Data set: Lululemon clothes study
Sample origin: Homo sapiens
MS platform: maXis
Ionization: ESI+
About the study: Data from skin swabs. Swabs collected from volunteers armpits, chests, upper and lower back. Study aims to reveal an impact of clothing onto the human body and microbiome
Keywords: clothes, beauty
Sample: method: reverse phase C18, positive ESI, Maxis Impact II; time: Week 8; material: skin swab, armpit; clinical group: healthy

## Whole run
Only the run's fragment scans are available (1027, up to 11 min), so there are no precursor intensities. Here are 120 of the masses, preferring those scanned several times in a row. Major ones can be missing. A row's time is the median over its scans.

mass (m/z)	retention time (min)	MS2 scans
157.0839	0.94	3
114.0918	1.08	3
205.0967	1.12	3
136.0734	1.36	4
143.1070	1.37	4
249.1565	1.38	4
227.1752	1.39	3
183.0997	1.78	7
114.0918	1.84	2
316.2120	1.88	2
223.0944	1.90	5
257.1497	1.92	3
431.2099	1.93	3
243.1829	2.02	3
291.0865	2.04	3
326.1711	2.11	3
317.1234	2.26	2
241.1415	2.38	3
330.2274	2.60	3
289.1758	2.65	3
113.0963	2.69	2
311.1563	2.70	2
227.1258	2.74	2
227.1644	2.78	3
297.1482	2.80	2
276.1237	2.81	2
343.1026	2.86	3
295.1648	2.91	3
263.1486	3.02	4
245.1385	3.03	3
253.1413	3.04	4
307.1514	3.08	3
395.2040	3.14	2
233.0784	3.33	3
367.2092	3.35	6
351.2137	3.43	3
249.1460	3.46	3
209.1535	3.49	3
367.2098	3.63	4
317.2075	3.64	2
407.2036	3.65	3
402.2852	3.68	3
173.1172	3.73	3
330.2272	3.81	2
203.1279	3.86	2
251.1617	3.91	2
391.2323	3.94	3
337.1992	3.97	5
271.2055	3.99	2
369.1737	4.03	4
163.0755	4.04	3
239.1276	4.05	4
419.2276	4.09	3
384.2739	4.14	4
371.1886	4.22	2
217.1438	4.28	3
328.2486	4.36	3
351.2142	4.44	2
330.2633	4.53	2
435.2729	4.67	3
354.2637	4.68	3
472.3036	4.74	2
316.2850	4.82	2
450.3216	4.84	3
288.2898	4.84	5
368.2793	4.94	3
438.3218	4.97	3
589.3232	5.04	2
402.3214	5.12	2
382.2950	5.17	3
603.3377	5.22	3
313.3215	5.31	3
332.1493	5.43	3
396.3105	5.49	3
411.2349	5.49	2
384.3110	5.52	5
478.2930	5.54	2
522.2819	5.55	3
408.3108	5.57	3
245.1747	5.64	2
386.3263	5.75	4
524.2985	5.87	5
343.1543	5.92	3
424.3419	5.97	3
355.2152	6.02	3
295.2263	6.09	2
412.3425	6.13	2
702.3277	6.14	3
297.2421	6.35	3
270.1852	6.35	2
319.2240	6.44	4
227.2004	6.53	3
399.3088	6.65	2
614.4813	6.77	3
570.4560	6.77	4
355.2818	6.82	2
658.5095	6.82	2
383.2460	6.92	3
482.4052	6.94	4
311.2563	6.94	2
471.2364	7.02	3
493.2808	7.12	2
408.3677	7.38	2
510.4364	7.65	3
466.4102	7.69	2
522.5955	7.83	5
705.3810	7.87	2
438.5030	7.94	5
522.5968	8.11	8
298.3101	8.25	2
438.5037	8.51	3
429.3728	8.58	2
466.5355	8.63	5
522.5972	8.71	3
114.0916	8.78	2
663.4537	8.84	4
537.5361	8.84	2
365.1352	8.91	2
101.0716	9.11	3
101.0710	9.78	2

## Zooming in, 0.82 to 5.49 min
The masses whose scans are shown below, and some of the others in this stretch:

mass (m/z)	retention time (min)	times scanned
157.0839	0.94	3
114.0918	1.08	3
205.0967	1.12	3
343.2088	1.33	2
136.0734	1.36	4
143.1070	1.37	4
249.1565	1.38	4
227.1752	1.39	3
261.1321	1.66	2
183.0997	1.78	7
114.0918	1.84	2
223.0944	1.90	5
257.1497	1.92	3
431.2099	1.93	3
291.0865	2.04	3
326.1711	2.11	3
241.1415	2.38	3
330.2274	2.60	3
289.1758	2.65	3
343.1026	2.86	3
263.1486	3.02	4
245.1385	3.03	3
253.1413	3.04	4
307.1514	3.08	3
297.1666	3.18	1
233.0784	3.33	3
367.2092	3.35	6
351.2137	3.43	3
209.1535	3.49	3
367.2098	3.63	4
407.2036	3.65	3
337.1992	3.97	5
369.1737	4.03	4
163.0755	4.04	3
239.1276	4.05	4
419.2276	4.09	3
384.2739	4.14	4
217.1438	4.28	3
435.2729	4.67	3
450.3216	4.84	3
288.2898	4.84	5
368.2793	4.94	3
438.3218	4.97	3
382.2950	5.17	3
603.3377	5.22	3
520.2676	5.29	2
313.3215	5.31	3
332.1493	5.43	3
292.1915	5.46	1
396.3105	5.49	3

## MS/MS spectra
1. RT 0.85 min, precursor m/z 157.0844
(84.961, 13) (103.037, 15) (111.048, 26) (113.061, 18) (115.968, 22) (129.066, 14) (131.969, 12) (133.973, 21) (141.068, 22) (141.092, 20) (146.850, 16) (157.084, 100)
Best ion formula, uncertain: C6H14NaO3+. A better scan would help confirm this. Some main peaks are unassigned, so the spectrum may be mixed.

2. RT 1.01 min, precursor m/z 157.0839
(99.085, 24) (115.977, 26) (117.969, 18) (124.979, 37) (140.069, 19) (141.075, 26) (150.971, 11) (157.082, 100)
Best ion formula, uncertain: C6H14NaO3+. A better scan would help confirm this. Some main peaks are unassigned, so the spectrum may be mixed.

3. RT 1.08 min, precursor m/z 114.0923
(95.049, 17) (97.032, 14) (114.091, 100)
Best ion formula, uncertain: C6H12NO+.

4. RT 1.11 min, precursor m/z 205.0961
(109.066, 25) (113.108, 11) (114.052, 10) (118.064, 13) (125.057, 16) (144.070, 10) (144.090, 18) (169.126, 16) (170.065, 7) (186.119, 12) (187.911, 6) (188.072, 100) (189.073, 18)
Assigned product ions: 188.072 C11H10NO2+, 118.064 C8H8N+, 109.066 C7H9O+. C11H13N2O2+; most likely C11H12N2O2 as [M+H]+. No structure assigned.
Possible structures for C11H12N2O2 [M+H]+ (probability): 2-(1H-indol-3-ylmethylamino)acetic acid, O=C(O)CNCc1c[nH]c2ccccc12: 0.14; other: 0.86

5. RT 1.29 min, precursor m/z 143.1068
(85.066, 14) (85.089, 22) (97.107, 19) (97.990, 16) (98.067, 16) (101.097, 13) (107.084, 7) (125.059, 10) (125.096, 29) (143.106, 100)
Neutral losses: H2O to 125.096, C2H2O to 101.097. Peaks explained: 125.096 C8H13O+, 101.097 C6H13O+, 85.066 C5H9O+. C8H15O2+; most likely C8H14O2 as [M+H]+. No structure assigned.

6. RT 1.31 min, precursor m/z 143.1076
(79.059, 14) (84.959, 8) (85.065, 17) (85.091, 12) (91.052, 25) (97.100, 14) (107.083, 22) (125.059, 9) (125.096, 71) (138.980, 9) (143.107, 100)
C8H15O2+; most likely C8H14O2 as [M+H]+. No structure assigned. A better scan would help confirm this.

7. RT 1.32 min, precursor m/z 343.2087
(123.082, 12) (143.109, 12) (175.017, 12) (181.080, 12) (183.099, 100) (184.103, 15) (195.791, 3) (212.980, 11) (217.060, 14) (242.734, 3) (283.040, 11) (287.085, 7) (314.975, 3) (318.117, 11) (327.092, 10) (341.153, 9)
Ion formula C16H32NaO6+; adduct and structure open. A better scan would help confirm this.

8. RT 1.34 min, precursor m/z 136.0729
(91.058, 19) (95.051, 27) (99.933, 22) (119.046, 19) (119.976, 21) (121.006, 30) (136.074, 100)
Neutral losses: NH3 to 119.046. Best ion formula, uncertain: C6H11NNaO+. A better scan would help confirm this.

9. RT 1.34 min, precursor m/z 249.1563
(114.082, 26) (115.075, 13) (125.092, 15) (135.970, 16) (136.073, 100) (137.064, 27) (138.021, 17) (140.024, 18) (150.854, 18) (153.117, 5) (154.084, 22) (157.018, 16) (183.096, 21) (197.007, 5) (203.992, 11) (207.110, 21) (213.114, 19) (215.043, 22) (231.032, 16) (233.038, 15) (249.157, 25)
Neutral losses: C3H6 to 207.110. Ion formula C12H22N2NaO2+; adduct and structure open. A better scan would help confirm this.

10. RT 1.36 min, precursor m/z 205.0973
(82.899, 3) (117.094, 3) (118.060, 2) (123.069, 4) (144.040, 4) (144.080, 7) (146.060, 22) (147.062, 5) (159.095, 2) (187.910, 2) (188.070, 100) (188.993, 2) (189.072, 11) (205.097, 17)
Neutral losses: NH3 to 188.070. Likely Tryptophan, NC(Cc1c[nH]c2ccccc12)C(=O)O (C11H12N2O2, [M+H]+). Class: Indoles and derivatives. A better scan would help confirm this.
Possible structures for C11H12N2O2 [M+H]+ (probability): Tryptophan, NC(Cc1c[nH]c2ccccc12)C(=O)O: 0.72; other: 0.28

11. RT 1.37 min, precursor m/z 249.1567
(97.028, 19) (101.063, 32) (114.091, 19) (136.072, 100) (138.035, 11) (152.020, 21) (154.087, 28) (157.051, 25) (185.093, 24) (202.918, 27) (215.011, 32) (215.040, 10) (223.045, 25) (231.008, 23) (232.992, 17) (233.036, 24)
Ion formula C12H22N2NaO2+; adduct and structure open. A better scan would help confirm this. Some main peaks are unassigned, so the spectrum may be mixed.

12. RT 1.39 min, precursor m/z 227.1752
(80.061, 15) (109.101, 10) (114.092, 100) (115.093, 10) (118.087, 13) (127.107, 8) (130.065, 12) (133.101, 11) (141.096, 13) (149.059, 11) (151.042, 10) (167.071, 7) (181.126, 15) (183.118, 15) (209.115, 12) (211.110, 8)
Ion formula C12H23N2O2+; adduct and structure open. A better scan would help confirm this.

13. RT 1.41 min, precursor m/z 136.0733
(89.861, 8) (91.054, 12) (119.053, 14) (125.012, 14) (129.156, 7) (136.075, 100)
Best ion formula, uncertain: C6H11NNaO+. A better scan would help confirm this.

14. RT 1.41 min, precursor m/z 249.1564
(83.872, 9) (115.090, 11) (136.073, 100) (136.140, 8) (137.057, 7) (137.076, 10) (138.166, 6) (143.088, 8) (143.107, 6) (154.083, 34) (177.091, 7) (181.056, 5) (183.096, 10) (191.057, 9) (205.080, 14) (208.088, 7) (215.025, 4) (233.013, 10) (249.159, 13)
Ion formula C12H22N2NaO2+; adduct and structure open. A better scan would help confirm this.

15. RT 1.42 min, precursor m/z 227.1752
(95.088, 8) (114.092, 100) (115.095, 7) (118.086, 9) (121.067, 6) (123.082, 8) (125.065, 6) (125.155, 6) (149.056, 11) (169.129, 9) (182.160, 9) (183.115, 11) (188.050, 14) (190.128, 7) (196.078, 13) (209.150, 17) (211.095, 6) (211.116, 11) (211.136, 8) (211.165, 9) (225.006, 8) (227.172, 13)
Ion formula C12H23N2O2+; adduct and structure open. A better scan would help confirm this.

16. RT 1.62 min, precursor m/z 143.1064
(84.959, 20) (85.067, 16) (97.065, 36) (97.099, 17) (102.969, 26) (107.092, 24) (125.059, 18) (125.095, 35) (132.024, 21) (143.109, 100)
Neutral losses: H2O to 125.095, C2H6O to 97.065. C8H15O2+; most likely C8H14O2 as [M+H]+. No structure assigned.

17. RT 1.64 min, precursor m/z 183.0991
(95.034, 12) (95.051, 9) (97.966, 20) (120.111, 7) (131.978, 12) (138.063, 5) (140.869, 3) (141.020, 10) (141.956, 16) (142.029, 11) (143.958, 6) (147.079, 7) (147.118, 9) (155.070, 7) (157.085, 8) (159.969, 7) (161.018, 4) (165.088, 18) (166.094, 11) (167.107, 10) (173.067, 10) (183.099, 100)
Neutral losses: H2O to 165.088, 2 H2O to 147.079. Best ion formula, uncertain: C8H16NaO3+.

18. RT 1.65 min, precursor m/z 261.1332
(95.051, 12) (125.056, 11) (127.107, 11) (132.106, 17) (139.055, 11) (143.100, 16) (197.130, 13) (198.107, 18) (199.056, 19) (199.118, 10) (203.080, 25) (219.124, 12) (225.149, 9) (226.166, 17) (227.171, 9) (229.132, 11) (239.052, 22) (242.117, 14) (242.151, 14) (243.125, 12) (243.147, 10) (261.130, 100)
Neutral losses: H2O to 243.125, C2H2O to 219.124. Low-mass fragments fit 95.051 C6H7O+.

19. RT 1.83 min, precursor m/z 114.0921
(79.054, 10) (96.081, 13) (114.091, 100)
Neutral losses: H2O to 96.081. [M+H]+ of C6H11NO; best candidate, uncertain: Caprolactam, OC1=NCCCCC1. A better scan would help confirm this.
Possible structures for C6H11NO [M+H]+ (probability): Caprolactam, OC1=NCCCCC1: 0.57; Cyclohexanone oxime, ON=C1CCCCC1: 0.04; 4-iminocyclohexan-1-ol, N=C1CCC(O)CC1: 0.03; other: 0.36

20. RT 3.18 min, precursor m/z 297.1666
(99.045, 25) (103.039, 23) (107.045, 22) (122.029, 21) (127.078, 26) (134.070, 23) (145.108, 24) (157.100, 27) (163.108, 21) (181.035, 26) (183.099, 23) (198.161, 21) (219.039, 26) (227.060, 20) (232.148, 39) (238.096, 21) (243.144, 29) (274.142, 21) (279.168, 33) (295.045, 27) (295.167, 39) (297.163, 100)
Low-mass fragments fit 103.039 C4H7O3+.

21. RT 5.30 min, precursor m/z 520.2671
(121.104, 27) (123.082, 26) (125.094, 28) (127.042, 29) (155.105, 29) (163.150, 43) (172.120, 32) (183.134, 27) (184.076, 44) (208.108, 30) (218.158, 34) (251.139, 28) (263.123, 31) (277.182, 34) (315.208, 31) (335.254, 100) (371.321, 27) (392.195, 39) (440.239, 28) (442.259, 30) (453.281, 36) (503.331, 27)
Low-mass fragments fit 163.150 C12H19+, 123.082 C8H11O+.

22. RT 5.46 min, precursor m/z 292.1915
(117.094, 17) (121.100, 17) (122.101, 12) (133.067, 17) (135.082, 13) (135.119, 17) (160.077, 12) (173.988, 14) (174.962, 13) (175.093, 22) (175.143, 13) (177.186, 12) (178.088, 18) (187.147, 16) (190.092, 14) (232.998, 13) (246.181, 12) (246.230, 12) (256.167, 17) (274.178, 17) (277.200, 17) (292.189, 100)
Best ion formula, uncertain: C17H26NO3+.

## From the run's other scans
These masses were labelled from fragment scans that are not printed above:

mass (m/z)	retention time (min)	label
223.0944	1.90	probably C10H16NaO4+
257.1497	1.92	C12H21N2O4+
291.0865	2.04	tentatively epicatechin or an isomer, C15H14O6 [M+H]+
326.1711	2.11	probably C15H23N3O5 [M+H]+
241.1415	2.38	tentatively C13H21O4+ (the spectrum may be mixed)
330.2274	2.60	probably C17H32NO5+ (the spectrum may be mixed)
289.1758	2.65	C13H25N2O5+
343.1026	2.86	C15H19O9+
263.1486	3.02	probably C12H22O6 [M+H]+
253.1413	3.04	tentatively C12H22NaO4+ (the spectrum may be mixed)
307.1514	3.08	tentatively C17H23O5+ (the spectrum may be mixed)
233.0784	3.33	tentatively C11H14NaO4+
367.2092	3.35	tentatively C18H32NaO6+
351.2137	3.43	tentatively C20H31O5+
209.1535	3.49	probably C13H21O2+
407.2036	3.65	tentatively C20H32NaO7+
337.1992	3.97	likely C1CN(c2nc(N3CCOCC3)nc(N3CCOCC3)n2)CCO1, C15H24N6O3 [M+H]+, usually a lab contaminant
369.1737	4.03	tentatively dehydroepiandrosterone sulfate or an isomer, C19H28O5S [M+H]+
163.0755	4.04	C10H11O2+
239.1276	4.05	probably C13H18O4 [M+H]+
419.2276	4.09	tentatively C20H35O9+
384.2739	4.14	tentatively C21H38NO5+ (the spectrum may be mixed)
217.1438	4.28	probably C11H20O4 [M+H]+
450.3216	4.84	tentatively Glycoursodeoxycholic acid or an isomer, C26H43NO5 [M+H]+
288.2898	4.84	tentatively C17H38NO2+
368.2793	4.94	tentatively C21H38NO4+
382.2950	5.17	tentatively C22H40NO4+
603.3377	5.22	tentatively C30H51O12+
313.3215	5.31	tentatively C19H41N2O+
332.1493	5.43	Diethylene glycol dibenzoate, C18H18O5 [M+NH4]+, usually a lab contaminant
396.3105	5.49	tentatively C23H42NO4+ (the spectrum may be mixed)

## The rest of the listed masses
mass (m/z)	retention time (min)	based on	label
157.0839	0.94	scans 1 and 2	tentatively C6H14NaO3+ (the spectrum may be mixed)
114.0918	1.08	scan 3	tentatively C6H12NO+
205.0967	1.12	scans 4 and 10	likely Tryptophan, C11H12N2O2 [M+H]+
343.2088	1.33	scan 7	probably C16H32NaO6+
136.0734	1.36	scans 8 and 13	tentatively C6H11NNaO+
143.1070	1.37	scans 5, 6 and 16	probably C8H14O2 [M+H]+
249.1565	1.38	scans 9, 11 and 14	probably C12H22N2NaO2+
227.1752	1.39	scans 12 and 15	probably C12H23N2O2+
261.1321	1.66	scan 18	not assigned
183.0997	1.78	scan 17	tentatively C8H16NaO3+
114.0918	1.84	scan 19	tentatively Caprolactam, C6H11NO [M+H]+, usually a lab contaminant
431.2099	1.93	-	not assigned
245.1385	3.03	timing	probably [M+H-H2O]+ of the molecule that gives 263.1486 (C12H22O6)
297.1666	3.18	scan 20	not assigned
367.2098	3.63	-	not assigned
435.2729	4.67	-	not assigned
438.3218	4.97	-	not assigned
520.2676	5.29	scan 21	not assigned
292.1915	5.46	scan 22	tentatively C17H26NO3+

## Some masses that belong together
- At 3.02 min, 2 masses probably come from one molecule, C12H22O6: 263.1486 [M+H]+ and 245.1385 [M+H-H2O]+.